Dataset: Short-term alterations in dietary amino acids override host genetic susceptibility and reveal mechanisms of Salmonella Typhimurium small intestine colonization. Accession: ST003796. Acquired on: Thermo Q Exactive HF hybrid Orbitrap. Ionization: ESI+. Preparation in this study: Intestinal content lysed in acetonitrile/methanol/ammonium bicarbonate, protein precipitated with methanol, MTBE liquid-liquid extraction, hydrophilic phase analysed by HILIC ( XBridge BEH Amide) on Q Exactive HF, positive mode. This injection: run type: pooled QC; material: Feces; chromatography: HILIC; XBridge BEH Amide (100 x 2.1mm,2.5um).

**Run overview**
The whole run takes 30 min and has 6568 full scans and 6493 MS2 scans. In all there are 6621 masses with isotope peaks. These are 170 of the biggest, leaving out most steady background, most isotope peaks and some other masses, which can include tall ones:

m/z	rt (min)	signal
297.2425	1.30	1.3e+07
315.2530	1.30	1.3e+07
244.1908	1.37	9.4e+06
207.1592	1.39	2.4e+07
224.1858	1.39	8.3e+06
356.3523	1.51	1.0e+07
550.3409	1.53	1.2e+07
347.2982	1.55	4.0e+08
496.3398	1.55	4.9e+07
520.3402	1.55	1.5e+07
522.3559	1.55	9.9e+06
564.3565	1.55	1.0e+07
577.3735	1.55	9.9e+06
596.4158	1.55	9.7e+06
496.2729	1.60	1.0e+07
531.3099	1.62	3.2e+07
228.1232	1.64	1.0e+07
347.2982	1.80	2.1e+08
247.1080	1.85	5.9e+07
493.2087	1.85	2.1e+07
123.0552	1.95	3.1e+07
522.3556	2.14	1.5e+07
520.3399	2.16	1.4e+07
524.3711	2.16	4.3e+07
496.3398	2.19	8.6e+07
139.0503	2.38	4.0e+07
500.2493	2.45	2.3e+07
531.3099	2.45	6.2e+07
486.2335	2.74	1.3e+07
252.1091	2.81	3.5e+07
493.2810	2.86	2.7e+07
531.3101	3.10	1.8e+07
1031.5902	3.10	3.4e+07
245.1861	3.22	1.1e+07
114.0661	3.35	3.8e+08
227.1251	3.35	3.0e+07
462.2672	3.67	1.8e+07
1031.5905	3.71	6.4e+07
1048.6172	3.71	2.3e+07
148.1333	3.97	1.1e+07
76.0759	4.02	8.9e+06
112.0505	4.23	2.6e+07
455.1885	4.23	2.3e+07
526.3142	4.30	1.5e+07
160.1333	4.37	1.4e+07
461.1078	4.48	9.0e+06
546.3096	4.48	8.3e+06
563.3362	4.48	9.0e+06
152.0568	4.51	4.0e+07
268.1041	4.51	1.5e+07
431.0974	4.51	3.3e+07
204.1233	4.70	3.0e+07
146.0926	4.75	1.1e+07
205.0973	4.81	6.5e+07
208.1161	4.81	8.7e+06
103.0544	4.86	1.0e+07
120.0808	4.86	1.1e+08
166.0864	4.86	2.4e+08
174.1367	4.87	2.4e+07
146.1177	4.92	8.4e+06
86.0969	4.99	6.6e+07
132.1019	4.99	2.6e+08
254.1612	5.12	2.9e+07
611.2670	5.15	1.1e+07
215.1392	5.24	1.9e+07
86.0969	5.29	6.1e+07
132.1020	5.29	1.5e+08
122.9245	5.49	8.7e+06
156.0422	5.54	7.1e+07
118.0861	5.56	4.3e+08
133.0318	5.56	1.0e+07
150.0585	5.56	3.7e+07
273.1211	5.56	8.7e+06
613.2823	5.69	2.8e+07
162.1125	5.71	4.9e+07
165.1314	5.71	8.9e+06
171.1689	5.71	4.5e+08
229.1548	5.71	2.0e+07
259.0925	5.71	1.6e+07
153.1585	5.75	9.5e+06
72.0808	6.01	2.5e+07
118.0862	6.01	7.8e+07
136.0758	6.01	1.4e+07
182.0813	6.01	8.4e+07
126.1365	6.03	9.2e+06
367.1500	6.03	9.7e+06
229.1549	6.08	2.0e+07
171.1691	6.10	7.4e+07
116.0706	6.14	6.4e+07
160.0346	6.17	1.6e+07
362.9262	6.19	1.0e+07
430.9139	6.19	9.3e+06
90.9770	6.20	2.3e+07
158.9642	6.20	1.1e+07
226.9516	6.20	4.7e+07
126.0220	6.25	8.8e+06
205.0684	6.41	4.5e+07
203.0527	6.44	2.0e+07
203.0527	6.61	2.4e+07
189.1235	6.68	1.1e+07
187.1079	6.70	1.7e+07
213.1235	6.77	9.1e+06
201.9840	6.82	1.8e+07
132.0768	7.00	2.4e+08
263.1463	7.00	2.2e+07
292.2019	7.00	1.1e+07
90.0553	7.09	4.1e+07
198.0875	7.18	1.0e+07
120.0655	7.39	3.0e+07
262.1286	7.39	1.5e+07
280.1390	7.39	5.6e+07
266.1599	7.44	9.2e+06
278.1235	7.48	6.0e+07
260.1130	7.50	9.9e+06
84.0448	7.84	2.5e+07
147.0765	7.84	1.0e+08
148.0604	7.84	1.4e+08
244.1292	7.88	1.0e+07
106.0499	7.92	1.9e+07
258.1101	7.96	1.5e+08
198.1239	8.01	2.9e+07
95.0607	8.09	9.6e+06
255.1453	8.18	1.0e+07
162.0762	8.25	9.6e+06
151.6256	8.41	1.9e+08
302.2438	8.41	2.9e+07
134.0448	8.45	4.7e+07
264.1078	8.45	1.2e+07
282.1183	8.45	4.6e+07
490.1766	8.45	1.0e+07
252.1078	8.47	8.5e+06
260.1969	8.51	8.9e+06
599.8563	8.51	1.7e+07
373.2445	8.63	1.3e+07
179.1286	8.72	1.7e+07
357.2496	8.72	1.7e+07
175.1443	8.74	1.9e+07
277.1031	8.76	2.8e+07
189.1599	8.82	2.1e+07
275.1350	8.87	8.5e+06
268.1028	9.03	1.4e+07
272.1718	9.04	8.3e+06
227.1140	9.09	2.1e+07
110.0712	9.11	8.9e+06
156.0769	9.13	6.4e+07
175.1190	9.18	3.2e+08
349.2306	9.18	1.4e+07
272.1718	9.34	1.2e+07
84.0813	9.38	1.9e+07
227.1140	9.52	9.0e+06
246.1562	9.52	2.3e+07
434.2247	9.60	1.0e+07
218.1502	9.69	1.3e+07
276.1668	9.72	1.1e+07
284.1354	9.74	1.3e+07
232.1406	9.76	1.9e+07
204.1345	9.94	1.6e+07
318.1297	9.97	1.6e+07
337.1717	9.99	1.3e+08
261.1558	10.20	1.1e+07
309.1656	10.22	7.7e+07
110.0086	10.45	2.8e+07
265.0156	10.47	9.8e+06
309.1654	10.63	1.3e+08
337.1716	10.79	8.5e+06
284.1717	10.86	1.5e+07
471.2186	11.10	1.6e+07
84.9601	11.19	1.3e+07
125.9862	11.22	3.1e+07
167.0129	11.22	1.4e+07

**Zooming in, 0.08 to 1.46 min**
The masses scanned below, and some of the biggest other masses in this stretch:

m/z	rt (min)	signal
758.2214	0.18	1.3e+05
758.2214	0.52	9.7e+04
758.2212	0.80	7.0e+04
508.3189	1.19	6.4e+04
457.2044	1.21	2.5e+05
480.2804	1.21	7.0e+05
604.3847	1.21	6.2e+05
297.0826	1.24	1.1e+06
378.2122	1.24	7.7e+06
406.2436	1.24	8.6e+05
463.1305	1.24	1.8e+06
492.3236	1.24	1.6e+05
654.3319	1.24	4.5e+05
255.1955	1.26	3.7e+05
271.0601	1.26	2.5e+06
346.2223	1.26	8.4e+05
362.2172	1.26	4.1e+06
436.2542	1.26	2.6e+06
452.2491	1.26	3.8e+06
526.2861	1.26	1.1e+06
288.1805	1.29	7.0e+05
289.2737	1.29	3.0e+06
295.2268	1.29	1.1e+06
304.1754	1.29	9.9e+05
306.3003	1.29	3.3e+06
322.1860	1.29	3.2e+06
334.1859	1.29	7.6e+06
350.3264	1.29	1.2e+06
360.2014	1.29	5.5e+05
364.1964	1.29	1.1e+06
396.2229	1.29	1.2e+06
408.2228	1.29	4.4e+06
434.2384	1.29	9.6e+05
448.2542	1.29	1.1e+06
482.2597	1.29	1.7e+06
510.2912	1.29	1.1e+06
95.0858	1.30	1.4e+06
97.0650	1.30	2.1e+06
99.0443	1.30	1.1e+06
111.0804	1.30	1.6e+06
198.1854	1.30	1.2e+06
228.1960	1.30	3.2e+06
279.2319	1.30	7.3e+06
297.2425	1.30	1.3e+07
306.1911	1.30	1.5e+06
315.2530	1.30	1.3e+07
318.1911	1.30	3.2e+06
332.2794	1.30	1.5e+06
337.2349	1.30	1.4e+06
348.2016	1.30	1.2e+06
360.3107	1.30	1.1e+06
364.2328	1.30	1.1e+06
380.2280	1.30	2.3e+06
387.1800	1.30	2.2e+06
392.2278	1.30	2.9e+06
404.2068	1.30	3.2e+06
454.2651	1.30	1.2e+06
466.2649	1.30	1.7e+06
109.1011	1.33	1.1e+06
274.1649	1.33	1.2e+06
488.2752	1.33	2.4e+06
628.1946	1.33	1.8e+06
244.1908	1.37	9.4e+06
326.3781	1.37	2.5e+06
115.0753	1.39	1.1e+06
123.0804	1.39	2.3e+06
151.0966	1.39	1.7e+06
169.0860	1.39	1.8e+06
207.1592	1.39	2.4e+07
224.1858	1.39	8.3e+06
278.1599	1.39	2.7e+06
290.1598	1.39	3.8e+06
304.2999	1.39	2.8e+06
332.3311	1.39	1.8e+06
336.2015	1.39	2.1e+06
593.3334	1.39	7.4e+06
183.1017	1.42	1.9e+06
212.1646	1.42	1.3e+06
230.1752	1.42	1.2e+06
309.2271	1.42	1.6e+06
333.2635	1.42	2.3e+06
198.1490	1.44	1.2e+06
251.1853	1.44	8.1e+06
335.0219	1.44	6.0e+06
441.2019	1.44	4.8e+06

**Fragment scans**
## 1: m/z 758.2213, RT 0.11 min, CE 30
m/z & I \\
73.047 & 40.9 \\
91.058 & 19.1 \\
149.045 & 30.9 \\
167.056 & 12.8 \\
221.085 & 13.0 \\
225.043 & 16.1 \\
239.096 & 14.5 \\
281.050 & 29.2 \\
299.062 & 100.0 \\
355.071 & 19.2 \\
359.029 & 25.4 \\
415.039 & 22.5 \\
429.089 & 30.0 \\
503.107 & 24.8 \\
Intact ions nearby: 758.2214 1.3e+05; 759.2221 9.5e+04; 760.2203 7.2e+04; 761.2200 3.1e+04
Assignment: By mass alone: 167.056 C6H7N4O2+, 149.045 C5H9O5+. No formula scored well. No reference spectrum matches.

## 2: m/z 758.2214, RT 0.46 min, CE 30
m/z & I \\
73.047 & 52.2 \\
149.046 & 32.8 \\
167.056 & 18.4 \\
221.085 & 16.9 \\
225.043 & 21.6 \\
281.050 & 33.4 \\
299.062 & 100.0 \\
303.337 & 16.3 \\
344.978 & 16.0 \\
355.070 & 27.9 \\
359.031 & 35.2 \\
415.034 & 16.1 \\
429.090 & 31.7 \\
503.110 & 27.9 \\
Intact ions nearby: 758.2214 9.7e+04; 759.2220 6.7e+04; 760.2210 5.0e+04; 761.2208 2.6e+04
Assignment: By mass alone: 167.056 C6H7N4O2+, 149.046 C6H5N4O+. No formula scored well. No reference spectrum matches.

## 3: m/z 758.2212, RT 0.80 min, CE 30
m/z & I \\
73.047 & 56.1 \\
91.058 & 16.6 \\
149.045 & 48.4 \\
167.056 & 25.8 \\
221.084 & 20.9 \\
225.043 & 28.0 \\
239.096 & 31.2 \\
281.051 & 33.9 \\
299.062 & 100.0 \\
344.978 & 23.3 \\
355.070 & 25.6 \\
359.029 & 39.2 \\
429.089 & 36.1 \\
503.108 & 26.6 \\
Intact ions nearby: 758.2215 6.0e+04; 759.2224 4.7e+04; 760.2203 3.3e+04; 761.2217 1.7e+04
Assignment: By mass alone: 167.056 C6H7N4O2+, 149.045 C5H9O5+. No formula scored well. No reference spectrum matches.

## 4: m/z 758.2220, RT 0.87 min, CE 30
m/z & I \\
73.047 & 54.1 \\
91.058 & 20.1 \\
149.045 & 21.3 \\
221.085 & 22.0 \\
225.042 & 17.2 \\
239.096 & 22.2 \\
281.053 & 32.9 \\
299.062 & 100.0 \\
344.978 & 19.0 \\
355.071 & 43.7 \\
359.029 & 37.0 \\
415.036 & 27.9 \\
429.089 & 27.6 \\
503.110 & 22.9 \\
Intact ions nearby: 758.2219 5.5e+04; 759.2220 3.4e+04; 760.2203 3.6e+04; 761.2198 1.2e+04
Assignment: By mass alone: 149.045 C5H9O5+. No formula scored well. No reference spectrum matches.

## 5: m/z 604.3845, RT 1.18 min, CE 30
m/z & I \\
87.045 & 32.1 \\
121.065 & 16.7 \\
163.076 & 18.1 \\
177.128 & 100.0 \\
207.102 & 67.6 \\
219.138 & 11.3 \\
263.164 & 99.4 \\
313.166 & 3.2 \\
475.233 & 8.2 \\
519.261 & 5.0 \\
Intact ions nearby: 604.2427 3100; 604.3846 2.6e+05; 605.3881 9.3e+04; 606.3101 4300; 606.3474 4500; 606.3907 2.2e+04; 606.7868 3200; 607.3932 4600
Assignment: Likely Cc1cc(CCC(=O)OCCOCCOCCOC(=O)CCc2cc(C)c(O)c(C(C)(C)C)c2)cc(C(C)(C)C)c1O (C34H50O8, [M+NH4]+).
Candidates for C34H50O8 [M+NH4]+, with the chance of each: Cc1cc(CCC(=O)OCCOCCOCCOC(=O)CCc2cc(C)c(O)c(C(C)(C)C)c2)cc(C(C)(C)C)c1O (84%); other (16%)
Fragment ions: m/z 87.045 C4H7O2+; m/z 121.065 C8H9O+; m/z 163.076 C10H11O2+; m/z 177.128 C12H17O+; m/z 207.102 C12H15O3+; m/z 219.138 C14H19O2+; m/z 263.164 C16H23O3+; m/z 475.233 C26H35O8+

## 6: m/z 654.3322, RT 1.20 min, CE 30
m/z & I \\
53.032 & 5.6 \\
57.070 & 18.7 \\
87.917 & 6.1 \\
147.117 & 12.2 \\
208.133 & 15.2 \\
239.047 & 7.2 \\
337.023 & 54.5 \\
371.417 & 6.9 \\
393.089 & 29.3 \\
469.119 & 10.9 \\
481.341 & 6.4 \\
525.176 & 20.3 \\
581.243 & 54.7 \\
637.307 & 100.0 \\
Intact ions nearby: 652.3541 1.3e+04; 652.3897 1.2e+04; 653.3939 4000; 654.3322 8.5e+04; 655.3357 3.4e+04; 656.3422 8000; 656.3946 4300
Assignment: Best ion formula, uncertain: C33H54NO8P2+.
Fragment ions: m/z 57.070 C4H9+; m/z 147.117 C11H15+; m/z 208.133 C12H18NO2+; m/z 239.047 C11H12O4P+; m/z 393.089 C18H21NO5P2+•; m/z 469.119 C21H27O8P2+; m/z 581.243 C29H43O8P2+ loss of C4H11N; m/z 637.307 C33H51O8P2+ loss of NH3

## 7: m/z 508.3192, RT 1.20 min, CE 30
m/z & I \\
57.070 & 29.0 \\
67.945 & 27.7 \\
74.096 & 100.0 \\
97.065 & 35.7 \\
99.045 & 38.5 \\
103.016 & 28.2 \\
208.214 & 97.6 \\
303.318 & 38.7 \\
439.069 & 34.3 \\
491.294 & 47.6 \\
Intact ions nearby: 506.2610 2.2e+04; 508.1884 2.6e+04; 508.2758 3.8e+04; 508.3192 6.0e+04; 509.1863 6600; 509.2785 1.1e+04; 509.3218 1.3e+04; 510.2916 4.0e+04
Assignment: The ion is C28H47NO5P+. Another ion of the same compound would help confirm this. The spectrum may be mixed.

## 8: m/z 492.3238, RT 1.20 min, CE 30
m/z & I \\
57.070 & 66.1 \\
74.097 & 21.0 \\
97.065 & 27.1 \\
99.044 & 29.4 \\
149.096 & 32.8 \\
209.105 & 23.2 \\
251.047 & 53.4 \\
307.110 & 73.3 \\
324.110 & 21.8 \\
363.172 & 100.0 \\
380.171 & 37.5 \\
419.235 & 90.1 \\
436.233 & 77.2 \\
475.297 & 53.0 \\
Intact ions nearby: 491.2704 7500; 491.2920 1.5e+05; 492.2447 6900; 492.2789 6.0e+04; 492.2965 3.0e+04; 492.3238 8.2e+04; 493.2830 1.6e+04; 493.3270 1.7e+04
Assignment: Best ion formula, uncertain: C28H47NO4P+. A better scan would help confirm this. The spectrum may be mixed.
Fragment ions: m/z 57.070 C4H9+; m/z 74.097 C4H12N+; m/z 97.065 C6H9O+; m/z 149.096 C10H13O+; m/z 251.047 C12H12O4P+; m/z 307.110 C16H20O4P+; m/z 363.172 C20H28O4P+; m/z 419.235 C24H36O4P+ loss of C4H11N; m/z 475.297 C28H44O4P+ loss of NH3

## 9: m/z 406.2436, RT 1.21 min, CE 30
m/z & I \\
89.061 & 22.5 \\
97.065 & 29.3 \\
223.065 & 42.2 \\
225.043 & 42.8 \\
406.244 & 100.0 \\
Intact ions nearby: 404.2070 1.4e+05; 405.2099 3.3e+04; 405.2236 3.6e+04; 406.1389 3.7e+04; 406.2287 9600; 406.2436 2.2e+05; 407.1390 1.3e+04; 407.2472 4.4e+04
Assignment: Best ion formula, uncertain: C19H36NO8+. A better scan would help confirm this.

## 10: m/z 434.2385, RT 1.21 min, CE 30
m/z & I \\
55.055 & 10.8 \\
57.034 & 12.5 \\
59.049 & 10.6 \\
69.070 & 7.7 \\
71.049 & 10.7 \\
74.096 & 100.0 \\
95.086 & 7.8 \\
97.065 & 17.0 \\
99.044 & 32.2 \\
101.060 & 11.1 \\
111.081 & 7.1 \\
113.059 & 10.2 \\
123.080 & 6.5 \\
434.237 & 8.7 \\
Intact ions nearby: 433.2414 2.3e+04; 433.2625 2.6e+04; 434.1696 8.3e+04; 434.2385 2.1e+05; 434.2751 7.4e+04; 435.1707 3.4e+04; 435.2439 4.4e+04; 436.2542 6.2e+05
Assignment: The ion is C20H36NO9+.
Fragment ions: m/z 55.055 C4H7+; m/z 57.034 C3H5O+; m/z 59.049 C3H7O+; m/z 69.070 C5H9+; m/z 71.049 C4H7O+; m/z 74.096 C4H12N+; m/z 95.086 C7H11+; m/z 97.065 C6H9O+; m/z 99.044 C5H7O2+; m/z 101.060 C5H9O2+; m/z 111.081 C7H11O+; m/z 113.059 C6H9O2+; m/z 123.080 C8H11O+; m/z 434.237 precursor

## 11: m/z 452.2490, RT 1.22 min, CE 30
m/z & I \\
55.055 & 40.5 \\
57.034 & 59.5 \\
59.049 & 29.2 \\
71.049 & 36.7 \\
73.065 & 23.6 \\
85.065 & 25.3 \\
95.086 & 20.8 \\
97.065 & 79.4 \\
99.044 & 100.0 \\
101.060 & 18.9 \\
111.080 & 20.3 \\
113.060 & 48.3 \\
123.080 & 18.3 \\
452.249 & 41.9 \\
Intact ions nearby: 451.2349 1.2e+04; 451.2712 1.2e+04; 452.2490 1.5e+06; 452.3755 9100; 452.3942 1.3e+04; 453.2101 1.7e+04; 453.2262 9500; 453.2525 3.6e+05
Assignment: Best ion formula, uncertain: C20H38NO10+. Another ion of the same compound would help confirm this.
Fragment ions: m/z 55.055 C4H7+; m/z 57.034 C3H5O+; m/z 59.049 C3H7O+; m/z 71.049 C4H7O+; m/z 73.065 C4H9O+; m/z 85.065 C5H9O+; m/z 95.086 C7H11+; m/z 97.065 C6H9O+; m/z 99.044 C5H7O2+; m/z 101.060 C5H9O2+; m/z 111.080 C7H11O+; m/z 113.060 C6H9O2+; m/z 123.080 C8H11O+; m/z 452.249 precursor

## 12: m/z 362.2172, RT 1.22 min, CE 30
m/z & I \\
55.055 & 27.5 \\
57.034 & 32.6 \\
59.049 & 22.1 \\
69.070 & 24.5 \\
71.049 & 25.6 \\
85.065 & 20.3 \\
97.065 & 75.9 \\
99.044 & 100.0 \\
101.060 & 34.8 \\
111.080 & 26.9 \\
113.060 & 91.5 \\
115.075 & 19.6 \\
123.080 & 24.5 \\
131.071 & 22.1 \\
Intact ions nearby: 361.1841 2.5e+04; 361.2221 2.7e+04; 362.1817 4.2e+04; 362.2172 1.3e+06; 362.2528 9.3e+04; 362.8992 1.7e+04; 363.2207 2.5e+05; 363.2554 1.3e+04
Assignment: Likely formula C17H28O7 ([M+NH4]+, ion C17H32NO7+).
Fragment ions: m/z 55.055 C4H7+; m/z 57.034 C3H5O+; m/z 59.049 C3H7O+; m/z 69.070 C5H9+; m/z 71.049 C4H7O+; m/z 85.065 C5H9O+; m/z 97.065 C6H9O+; m/z 99.044 C5H7O2+; m/z 101.060 C5H9O2+; m/z 111.080 C7H11O+; m/z 113.060 C6H9O2+; m/z 115.075 C6H11O2+; m/z 123.080 C8H11O+; m/z 131.071 C6H11O3+

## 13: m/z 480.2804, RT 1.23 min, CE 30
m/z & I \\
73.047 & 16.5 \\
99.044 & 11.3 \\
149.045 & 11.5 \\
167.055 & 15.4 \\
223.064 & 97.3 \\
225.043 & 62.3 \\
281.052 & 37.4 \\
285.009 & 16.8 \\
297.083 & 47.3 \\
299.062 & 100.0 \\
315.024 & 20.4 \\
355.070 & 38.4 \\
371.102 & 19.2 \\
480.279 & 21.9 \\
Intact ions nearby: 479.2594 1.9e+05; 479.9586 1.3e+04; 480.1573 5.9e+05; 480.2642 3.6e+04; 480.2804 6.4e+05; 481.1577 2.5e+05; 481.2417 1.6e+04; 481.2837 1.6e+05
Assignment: By mass alone: 99.044 C5H7O2+. No formula scored well. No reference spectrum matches. The spectrum may be mixed.

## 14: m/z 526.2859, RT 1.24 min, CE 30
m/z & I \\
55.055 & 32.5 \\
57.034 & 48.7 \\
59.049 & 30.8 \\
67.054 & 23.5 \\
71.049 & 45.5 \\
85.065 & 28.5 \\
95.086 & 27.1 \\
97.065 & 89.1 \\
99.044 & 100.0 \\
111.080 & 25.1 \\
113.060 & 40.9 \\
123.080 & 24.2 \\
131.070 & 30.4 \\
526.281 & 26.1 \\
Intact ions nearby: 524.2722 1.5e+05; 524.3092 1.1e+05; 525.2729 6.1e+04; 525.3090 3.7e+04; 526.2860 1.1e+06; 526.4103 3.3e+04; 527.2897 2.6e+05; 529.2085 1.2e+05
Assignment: Best ion formula, uncertain: C23H44NO12+.
Fragment ions: m/z 55.055 C4H7+; m/z 57.034 C3H5O+; m/z 59.049 C3H7O+; m/z 67.054 C5H7+; m/z 71.049 C4H7O+; m/z 85.065 C5H9O+; m/z 95.086 C7H11+; m/z 97.065 C6H9O+; m/z 99.044 C5H7O2+; m/z 111.080 C7H11O+; m/z 113.060 C6H9O2+; m/z 123.080 C8H11O+; m/z 131.070 C6H11O3+; m/z 526.281 precursor

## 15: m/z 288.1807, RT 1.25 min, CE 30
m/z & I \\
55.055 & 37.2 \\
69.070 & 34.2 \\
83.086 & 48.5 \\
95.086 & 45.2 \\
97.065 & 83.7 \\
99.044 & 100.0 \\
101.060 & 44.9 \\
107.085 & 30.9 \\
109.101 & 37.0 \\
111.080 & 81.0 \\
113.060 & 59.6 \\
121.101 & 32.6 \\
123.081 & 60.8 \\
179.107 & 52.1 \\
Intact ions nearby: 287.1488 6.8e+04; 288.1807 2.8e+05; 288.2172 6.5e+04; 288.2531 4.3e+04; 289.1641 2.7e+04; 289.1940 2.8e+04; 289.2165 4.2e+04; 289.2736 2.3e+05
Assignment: Best ion formula, uncertain: C14H26NO5+.
Fragment ions: m/z 55.055 C4H7+; m/z 69.070 C5H9+; m/z 83.086 C6H11+; m/z 95.086 C7H11+; m/z 97.065 C6H9O+; m/z 99.044 C5H7O2+; m/z 101.060 C5H9O2+; m/z 107.085 C8H11+; m/z 109.101 C8H13+; m/z 111.080 C7H11O+; m/z 113.060 C6H9O2+; m/z 121.101 C9H13+; m/z 123.081 C8H11O+; m/z 179.107 C11H15O2+

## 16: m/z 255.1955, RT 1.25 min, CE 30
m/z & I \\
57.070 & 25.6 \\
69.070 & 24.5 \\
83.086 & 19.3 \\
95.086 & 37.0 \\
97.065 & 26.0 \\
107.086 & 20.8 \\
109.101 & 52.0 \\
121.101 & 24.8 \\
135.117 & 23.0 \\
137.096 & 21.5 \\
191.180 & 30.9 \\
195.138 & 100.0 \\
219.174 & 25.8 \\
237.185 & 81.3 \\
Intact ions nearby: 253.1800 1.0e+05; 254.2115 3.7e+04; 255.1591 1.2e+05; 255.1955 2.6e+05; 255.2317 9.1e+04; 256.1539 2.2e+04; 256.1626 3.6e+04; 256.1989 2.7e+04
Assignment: Likely formula C15H26O3 ([M+H]+, ion C15H27O3+).
Fragment ions: m/z 57.070 C4H9+; m/z 69.070 C5H9+; m/z 83.086 C6H11+; m/z 95.086 C7H11+; m/z 97.065 C6H9O+; m/z 107.086 C8H11+; m/z 109.101 C8H13+; m/z 121.101 C9H13+; m/z 135.117 C10H15+; m/z 137.096 C9H13O+; m/z 191.180 C14H23+ loss of CH2O2 + H2O; m/z 195.138 C12H19O2+ loss of C3H8O; m/z 219.174 C15H23O+ loss of 2 H2O; m/z 237.185 C15H25O2+ loss of H2O

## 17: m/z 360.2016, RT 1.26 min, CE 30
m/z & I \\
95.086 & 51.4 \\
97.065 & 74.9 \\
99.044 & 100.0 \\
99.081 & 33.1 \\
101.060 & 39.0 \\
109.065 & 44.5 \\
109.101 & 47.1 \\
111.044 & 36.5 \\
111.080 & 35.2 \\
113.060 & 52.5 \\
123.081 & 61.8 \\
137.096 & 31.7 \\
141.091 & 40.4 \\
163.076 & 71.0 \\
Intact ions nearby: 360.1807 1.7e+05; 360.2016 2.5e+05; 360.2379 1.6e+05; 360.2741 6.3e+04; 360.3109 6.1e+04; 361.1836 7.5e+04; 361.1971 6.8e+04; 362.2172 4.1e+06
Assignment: Best ion formula, uncertain: C17H30NO7+. Another ion of the same compound would help confirm this. The spectrum may be mixed.
Fragment ions: m/z 95.086 C7H11+; m/z 97.065 C6H9O+; m/z 99.044 C5H7O2+; m/z 99.081 C6H11O+; m/z 101.060 C5H9O2+; m/z 109.065 C7H9O+; m/z 109.101 C8H13+; m/z 111.044 C6H7O2+; m/z 111.080 C7H11O+; m/z 113.060 C6H9O2+; m/z 123.081 C8H11O+; m/z 137.096 C9H13O+; m/z 141.091 C8H13O2+; m/z 163.076 C10H11O2+

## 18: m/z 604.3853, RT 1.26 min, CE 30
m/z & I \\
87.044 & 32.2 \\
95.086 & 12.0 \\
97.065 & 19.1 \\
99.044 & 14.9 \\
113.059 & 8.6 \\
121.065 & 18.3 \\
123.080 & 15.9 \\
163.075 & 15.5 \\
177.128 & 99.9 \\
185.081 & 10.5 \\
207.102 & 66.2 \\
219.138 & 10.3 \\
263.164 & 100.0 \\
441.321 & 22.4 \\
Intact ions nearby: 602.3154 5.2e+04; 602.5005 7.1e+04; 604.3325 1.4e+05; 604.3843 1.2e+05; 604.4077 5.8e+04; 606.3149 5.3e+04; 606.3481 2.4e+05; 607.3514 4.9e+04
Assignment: Tentatively Cc1cc(CCC(=O)OCCOCCOCCOC(=O)CCc2cc(C)c(O)c(C(C)(C)C)c2)cc(C(C)(C)C)c1O (C34H50O8, [M+NH4]+). Likely class: Benzene and substituted derivatives. The spectrum may be mixed.
Candidates for C34H50O8 [M+NH4]+, with the chance of each: Cc1cc(CCC(=O)OCCOCCOCCOC(=O)CCc2cc(C)c(O)c(C(C)(C)C)c2)cc(C(C)(C)C)c1O (59%); other (41%)
Fragment ions: m/z 87.044 C4H7O2+; m/z 95.086 C7H11+; m/z 97.065 C6H9O+; m/z 99.044 C5H7O2+; m/z 113.059 C6H9O2+; m/z 121.065 C8H9O+; m/z 123.080 C8H11O+; m/z 163.075 C10H11O2+; m/z 177.128 C12H17O+; m/z 185.081 C9H13O4+; m/z 207.102 C12H15O3+; m/z 219.138 C14H19O2+; m/z 263.164 C16H23O3+; m/z 441.321 C25H45O6+

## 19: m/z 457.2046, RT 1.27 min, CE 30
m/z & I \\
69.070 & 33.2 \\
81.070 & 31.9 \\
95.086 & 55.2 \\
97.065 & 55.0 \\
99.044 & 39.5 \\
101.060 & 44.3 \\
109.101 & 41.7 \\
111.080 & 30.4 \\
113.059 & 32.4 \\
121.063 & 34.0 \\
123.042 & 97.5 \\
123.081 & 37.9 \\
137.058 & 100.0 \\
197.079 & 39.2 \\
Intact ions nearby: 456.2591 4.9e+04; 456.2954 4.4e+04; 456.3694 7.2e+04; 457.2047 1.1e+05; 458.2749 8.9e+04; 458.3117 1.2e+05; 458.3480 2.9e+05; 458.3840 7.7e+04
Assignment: By mass alone: 123.081 C8H11O+, 113.059 C6H9O2+, 111.080 C7H11O+, 109.101 C8H13+, 101.060 C5H9O2+, 99.044 C5H7O2+, 97.065 C6H9O+, 95.086 C7H11+, 81.070 C6H9+, 69.070 C5H9+. Ranked ion formulas (unconfirmed): C20H34NaO10+ 0.31. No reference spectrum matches.

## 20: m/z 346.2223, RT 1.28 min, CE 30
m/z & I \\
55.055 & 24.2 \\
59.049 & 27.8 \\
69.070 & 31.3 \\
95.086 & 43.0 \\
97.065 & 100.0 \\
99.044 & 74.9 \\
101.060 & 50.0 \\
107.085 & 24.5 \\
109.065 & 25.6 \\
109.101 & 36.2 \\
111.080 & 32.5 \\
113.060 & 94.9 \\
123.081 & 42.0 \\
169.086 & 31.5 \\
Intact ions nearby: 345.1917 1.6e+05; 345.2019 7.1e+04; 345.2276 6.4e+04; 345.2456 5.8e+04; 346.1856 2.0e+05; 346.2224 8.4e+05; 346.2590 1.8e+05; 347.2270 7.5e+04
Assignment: Likely formula C17H28O6 ([M+NH4]+, ion C17H32NO6+).
Candidates for C17H28O6 [M+NH4]+, with the chance of each: C=CCOCC(COCC=C)(COCC1CO1)COCC1CO1 (10%); other (90%)
Fragment ions: m/z 55.055 C4H7+; m/z 59.049 C3H7O+; m/z 69.070 C5H9+; m/z 95.086 C7H11+; m/z 97.065 C6H9O+; m/z 99.044 C5H7O2+; m/z 101.060 C5H9O2+; m/z 107.085 C8H11+; m/z 109.065 C7H9O+; m/z 109.101 C8H13+; m/z 111.080 C7H11O+; m/z 113.060 C6H9O2+; m/z 123.081 C8H11O+; m/z 169.086 C9H13O3+

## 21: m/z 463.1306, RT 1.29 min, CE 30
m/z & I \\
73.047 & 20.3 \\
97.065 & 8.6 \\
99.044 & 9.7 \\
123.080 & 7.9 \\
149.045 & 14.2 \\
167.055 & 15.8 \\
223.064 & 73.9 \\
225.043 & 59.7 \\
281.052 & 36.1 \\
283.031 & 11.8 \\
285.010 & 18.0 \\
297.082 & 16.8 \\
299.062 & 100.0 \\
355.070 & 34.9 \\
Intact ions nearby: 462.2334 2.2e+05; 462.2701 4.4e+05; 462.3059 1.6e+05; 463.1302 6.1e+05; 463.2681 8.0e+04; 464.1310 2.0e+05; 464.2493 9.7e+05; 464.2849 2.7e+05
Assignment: By mass alone: 149.045 C5H9O5+, 123.080 C8H11O+, 99.044 C5H7O2+, 97.065 C6H9O+. No formula scored well. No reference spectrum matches.

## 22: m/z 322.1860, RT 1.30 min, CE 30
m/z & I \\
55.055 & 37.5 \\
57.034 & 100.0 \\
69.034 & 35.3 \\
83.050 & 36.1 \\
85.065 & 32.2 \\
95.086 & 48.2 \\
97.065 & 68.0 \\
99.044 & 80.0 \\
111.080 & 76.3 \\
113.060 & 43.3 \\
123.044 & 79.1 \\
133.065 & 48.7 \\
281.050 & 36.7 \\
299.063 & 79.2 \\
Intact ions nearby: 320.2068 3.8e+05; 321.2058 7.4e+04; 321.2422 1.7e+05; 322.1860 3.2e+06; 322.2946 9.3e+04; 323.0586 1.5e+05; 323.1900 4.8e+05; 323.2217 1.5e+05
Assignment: By mass alone: 113.060 C6H9O2+, 111.080 C7H11O+, 99.044 C5H7O2+, 97.065 C6H9O+, 95.086 C7H11+, 85.065 C5H9O+, 83.050 C5H7O+, 69.034 C4H5O+, 57.034 C3H5O+, 55.055 C4H7+. No formula scored well. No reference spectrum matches.

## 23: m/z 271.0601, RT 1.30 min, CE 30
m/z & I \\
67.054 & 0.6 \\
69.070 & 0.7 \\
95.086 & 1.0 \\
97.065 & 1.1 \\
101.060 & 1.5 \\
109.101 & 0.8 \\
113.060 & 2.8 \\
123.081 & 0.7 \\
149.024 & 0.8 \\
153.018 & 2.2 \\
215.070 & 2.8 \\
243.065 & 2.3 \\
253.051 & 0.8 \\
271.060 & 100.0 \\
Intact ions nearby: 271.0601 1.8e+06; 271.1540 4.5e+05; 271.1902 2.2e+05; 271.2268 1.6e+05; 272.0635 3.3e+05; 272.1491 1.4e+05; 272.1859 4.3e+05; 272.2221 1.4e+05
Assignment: The ion is C15H11O5+.

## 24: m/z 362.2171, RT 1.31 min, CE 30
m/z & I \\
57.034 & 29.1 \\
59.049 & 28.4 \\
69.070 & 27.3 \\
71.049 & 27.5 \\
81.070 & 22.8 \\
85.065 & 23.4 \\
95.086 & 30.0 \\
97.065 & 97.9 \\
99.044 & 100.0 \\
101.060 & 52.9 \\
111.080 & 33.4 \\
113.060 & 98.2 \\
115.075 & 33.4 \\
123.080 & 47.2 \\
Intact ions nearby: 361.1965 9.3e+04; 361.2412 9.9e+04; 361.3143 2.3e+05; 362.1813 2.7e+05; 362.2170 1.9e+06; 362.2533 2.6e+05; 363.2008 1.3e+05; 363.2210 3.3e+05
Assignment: Likely formula C17H28O7 ([M+NH4]+, ion C17H32NO7+).
Fragment ions: m/z 57.034 C3H5O+; m/z 59.049 C3H7O+; m/z 69.070 C5H9+; m/z 71.049 C4H7O+; m/z 81.070 C6H9+; m/z 85.065 C5H9O+; m/z 95.086 C7H11+; m/z 97.065 C6H9O+; m/z 99.044 C5H7O2+; m/z 101.060 C5H9O2+; m/z 111.080 C7H11O+; m/z 113.060 C6H9O2+; m/z 115.075 C6H11O2+; m/z 123.080 C8H11O+

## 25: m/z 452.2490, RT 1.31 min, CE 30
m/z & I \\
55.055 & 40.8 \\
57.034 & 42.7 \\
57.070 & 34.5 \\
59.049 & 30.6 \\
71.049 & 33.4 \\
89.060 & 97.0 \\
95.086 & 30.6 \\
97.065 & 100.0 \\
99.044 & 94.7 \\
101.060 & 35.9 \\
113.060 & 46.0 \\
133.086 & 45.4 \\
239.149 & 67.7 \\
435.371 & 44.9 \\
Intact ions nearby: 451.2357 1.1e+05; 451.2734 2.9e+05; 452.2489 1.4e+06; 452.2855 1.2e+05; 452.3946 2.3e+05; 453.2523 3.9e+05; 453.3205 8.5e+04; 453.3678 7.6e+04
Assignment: Ranked ion formulas (unconfirmed): C20H38NO10+ 0.87. Under C20H38NO10+: assigned product ions: 239.149 C10H23O6+, 133.086 C6H13O3+, 113.060 C6H9O2+, 101.060 C5H9O2+, 99.044 C5H7O2+, 97.065 C6H9O+, 95.086 C7H11+, 89.060 C4H9O2+, 71.049 C4H7O+, 59.049 C3H7O+, 57.070 C4H9+, 57.034 C3H5O+, 55.055 C4H7+. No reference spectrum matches.

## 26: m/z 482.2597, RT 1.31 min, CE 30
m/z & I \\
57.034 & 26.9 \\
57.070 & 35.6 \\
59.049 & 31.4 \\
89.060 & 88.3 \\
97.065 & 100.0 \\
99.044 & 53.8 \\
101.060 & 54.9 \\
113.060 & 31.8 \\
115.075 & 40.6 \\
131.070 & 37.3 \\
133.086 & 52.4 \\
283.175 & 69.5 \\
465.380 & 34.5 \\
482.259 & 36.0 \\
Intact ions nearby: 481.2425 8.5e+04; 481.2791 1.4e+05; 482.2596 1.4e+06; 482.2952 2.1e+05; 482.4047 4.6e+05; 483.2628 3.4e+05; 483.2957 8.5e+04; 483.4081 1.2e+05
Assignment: The ion is best explained as C21H40NO11+.
Fragment ions: m/z 57.034 C3H5O+; m/z 57.070 C4H9+; m/z 59.049 C3H7O+; m/z 89.060 C4H9O2+; m/z 97.065 C6H9O+; m/z 99.044 C5H7O2+; m/z 101.060 C5H9O2+; m/z 113.060 C6H9O2+; m/z 115.075 C6H11O2+; m/z 131.070 C6H11O3+; m/z 133.086 C6H13O3+; m/z 283.175 C12H27O7+; m/z 482.259 precursor

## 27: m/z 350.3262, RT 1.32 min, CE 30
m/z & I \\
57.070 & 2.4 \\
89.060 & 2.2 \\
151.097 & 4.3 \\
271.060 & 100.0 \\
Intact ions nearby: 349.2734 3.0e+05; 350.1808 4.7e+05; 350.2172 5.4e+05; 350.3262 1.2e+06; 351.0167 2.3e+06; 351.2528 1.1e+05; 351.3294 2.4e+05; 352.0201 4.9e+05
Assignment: Best ion formula, uncertain: C19H44NO4+. This spectrum alone may not be enough to confirm it. Some main peaks are unassigned, so the spectrum may be mixed. The spectrum may be mixed.

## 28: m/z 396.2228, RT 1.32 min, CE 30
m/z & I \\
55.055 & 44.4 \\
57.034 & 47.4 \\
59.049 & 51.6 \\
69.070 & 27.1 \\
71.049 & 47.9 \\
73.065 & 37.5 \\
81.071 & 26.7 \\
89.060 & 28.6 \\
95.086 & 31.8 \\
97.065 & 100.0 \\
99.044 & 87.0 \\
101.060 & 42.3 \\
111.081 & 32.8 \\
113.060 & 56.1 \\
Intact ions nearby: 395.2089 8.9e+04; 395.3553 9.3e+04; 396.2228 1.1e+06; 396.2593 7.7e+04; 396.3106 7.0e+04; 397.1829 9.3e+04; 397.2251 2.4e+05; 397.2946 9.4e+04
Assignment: Best ion formula, uncertain: C17H34NO9+.
Fragment ions: m/z 55.055 C4H7+; m/z 57.034 C3H5O+; m/z 59.049 C3H7O+; m/z 69.070 C5H9+; m/z 71.049 C4H7O+; m/z 73.065 C4H9O+; m/z 81.071 C6H9+; m/z 89.060 C4H9O2+; m/z 95.086 C7H11+; m/z 97.065 C6H9O+; m/z 99.044 C5H7O2+; m/z 101.060 C5H9O2+; m/z 111.081 C7H11O+; m/z 113.060 C6H9O2+

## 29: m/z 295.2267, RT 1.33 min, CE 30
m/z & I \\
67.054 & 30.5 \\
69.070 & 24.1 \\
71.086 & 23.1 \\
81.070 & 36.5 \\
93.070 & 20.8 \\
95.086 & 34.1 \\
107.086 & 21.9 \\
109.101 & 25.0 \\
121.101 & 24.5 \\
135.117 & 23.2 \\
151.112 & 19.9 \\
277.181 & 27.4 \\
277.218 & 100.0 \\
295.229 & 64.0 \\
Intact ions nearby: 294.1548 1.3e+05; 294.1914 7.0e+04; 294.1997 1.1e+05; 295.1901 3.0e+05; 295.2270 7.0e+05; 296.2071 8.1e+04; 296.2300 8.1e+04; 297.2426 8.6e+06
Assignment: By mass alone: 151.112 C10H15O+, 135.117 C10H15+, 121.101 C9H13+, 109.101 C8H13+, 107.086 C8H11+, 95.086 C7H11+, 93.070 C7H9+, 71.086 C5H11+, 69.070 C5H9+, 67.054 C5H7+. No formula scored well. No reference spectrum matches.

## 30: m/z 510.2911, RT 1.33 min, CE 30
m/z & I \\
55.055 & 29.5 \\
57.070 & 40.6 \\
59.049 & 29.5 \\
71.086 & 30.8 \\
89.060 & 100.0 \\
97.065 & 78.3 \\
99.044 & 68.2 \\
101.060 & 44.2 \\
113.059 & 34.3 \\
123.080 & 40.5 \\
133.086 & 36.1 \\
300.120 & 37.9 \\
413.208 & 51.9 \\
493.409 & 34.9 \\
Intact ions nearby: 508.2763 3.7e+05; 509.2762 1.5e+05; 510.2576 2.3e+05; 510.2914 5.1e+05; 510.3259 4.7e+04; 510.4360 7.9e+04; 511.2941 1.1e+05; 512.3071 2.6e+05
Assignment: Ranked ion formulas (unconfirmed): C23H44NO11+ 0.87. Under C23H44NO11+: fragments: 133.086 C6H13O3+, 123.080 C8H11O+, 113.059 C6H9O2+, 101.060 C5H9O2+, 99.044 C5H7O2+, 97.065 C6H9O+, 89.060 C4H9O2+, 71.086 C5H11+, 59.049 C3H7O+, 57.070 C4H9+, 55.055 C4H7+. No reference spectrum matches.

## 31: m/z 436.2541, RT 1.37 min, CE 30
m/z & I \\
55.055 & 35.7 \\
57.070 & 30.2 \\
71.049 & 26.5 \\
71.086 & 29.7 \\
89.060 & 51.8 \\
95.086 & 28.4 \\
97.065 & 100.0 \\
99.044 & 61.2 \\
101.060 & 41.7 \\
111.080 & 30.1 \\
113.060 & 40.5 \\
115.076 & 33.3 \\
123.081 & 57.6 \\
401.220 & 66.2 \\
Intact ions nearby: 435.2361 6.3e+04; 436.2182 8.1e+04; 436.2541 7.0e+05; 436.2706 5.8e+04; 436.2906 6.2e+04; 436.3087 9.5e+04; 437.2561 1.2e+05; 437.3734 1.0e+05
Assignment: Likely formula C20H34O9 ([M+NH4]+, ion C20H38NO9+).
Fragment ions: m/z 55.055 C4H7+; m/z 57.070 C4H9+; m/z 71.049 C4H7O+; m/z 71.086 C5H11+; m/z 89.060 C4H9O2+; m/z 95.086 C7H11+; m/z 97.065 C6H9O+; m/z 99.044 C5H7O2+; m/z 101.060 C5H9O2+; m/z 111.080 C7H11O+; m/z 113.060 C6H9O2+; m/z 115.076 C6H11O2+; m/z 123.081 C8H11O+

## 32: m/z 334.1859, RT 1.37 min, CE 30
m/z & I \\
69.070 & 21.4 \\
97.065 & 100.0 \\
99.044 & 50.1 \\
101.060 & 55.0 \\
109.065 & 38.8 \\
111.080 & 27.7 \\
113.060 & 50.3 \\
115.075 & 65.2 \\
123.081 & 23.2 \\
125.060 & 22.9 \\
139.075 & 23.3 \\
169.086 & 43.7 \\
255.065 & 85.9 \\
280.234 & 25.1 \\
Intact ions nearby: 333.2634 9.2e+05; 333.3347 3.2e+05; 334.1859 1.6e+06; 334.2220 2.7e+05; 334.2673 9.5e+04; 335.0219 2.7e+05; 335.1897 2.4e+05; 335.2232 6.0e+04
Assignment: Likely formula C15H24O7 ([M+NH4]+, ion C15H28NO7+).
Fragment ions: m/z 69.070 C5H9+; m/z 97.065 C6H9O+; m/z 99.044 C5H7O2+; m/z 101.060 C5H9O2+; m/z 109.065 C7H9O+; m/z 111.080 C7H11O+; m/z 113.060 C6H9O2+; m/z 115.075 C6H11O2+; m/z 123.081 C8H11O+; m/z 125.060 C7H9O2+; m/z 139.075 C8H11O2+; m/z 169.086 C9H13O3+

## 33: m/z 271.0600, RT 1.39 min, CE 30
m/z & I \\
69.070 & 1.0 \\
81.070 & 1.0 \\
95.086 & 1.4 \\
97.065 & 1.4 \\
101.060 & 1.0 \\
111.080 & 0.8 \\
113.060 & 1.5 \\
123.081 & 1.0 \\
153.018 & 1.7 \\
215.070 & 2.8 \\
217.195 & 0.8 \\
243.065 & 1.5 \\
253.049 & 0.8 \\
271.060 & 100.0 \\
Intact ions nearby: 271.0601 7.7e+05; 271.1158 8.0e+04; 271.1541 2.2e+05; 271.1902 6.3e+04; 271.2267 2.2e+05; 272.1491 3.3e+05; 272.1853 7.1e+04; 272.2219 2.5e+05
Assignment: The ion is C15H11O5+.

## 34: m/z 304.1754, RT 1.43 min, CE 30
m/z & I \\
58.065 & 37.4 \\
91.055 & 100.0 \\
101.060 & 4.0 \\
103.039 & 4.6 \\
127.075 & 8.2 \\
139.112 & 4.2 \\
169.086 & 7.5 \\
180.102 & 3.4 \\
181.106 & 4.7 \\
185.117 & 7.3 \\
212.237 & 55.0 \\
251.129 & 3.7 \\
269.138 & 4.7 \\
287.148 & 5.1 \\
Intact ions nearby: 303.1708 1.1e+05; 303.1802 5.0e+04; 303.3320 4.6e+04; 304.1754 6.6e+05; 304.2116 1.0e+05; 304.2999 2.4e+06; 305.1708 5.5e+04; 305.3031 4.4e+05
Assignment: Best ion formula, uncertain: C14H26NO6+. The spectrum may be mixed.
Fragment ions: m/z 91.055 C7H7+; m/z 103.039 C4H7O3+; m/z 127.075 C7H11O2+; m/z 139.112 C9H15O+; m/z 169.086 C9H13O3+; m/z 185.117 C10H17O3+; m/z 269.138 C14H21O5+ loss of H2O + NH3

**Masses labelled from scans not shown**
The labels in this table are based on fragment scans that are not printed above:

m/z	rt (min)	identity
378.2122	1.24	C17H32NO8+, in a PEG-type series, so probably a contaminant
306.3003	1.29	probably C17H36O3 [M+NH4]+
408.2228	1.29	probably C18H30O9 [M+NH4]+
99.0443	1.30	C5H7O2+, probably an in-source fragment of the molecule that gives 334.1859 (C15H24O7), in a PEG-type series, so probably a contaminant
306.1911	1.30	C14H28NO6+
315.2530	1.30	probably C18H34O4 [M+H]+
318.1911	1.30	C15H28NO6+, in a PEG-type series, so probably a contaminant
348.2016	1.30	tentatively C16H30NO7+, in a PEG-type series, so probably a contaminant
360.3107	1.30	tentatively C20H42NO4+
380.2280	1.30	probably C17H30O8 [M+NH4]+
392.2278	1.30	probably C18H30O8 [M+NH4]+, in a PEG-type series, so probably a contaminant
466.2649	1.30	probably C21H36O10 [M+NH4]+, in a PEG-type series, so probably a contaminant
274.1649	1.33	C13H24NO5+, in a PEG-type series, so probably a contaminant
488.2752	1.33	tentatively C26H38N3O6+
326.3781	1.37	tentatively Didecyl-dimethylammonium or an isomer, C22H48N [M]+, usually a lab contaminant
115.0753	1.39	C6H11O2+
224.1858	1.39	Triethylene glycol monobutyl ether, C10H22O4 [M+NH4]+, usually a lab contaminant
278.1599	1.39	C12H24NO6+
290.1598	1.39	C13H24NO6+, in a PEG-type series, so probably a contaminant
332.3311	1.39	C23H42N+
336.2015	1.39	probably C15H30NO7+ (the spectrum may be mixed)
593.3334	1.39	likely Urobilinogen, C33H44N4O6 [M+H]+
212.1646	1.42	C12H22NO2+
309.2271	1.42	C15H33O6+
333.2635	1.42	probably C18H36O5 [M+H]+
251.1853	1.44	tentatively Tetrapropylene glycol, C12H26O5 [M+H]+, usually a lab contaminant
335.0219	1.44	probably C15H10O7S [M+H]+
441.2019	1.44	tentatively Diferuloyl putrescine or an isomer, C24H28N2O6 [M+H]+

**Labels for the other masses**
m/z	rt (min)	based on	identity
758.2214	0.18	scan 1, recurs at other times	unknown (perhaps background, or a peak's tail)
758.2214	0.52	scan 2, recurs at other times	unknown (perhaps background, or a peak's tail)
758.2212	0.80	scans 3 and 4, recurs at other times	unknown (perhaps background, or a peak's tail)
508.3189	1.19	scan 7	probably C28H47NO5P+ (the spectrum may be mixed)
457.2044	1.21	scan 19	unknown
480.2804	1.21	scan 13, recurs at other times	unknown (perhaps background, or a peak's tail)
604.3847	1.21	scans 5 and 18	likely Cc1cc(CCC(=O)OCCOCCOCCOC(=O)CCc2cc(C)c(O)c(C(C)(C)C)c2)cc(C(C)(C)C)c1O, C34H50O8 [M+NH4]+, usually a lab contaminant
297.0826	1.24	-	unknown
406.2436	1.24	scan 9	tentatively C19H36NO8+, in a PEG-type series, so probably a contaminant
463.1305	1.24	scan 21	unknown
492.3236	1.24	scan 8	tentatively C28H47NO4P+ (the spectrum may be mixed)
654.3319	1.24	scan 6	tentatively C33H54NO8P2+
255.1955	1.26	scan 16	probably C15H26O3 [M+H]+
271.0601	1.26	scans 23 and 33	probably C15H11O5+
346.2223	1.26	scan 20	probably C17H28O6 [M+NH4]+
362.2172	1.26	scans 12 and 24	probably C17H28O7 [M+NH4]+, in a PEG-type series, so probably a contaminant
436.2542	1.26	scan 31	probably C20H34O9 [M+NH4]+, in a PEG-type series, so probably a contaminant
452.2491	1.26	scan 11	tentatively C20H38NO10+
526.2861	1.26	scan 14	tentatively C23H44NO12+
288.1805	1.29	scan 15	tentatively C14H26NO5+
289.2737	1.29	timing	probably [M+H]+ of the molecule that gives 306.3003 (C17H36O3)
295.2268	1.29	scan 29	unknown
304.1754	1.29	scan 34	tentatively C14H26NO6+ (the spectrum may be mixed), in a PEG-type series, so probably a contaminant
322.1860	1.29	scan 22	unknown
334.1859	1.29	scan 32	probably C15H24O7 [M+NH4]+, in a PEG-type series, so probably a contaminant
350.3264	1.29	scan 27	tentatively C19H44NO4+ (the spectrum may be mixed)
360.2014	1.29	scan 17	tentatively C17H30NO7+ (the spectrum may be mixed)
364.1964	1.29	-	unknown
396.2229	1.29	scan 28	tentatively C17H34NO9+
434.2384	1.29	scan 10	C20H36NO9+
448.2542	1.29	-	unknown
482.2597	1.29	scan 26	C21H40NO11+
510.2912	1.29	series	likely an ethoxylated polymer, in a series with steps of C2H4O
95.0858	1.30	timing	probably an in-source fragment of the molecule that gives 396.2229 (tentatively C17H34NO9+)
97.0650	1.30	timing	probably an in-source fragment of the molecule that gives 334.1859 (C15H24O7), in a PEG-type series, so probably a contaminant
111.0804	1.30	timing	probably an in-source fragment of the molecule that gives 334.1859 (C15H24O7), in a PEG-type series, so probably a contaminant
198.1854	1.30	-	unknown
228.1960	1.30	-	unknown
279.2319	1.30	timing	probably [M+H-2H2O]+ of the molecule that gives 315.2530 (C18H34O4)
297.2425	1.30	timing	probably [M+H-H2O]+ of the molecule that gives 315.2530 (C18H34O4)
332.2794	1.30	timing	probably [M+NH4]+ of the molecule that gives 315.2530 (C18H34O4)
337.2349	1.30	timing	probably [M+Na]+ of the molecule that gives 315.2530 (C18H34O4)
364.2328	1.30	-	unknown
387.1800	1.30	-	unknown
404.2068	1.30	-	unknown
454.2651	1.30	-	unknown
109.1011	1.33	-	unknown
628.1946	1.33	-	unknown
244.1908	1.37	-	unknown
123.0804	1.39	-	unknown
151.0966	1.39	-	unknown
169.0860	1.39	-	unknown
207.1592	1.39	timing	probably [M+H]+ of the molecule that gives 224.1858 (Triethylene glycol monobutyl ether), usually a lab contaminant
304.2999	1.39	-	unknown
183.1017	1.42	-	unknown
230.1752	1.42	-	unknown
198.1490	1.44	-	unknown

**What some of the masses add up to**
- At 1.29 min, 4 masses probably come from one molecule, C15H24O7, in a PEG-type series, so probably a contaminant: 334.1859 [M+NH4]+, 97.0650 fragment, 99.0443 fragment and 111.0804 fragment.
- At 1.29 min, 2 masses probably come from one molecule, C17H36O3: 306.3003 [M+NH4]+ and 289.2737 [M+H]+.
- At 1.30 min, 5 masses probably come from one molecule, C18H34O4: 315.2530 [M+H]+, 337.2349 [M+Na]+, 332.2794 [M+NH4]+, 297.2425 [M+H-H2O]+ and 279.2319 [M+H-2H2O]+.
- At 1.39 min, 2 masses probably come from one molecule, Triethylene glycol monobutyl ether (C10H22O4), usually a lab contaminant: 224.1858 [M+NH4]+ and 207.1592 [M+H]+.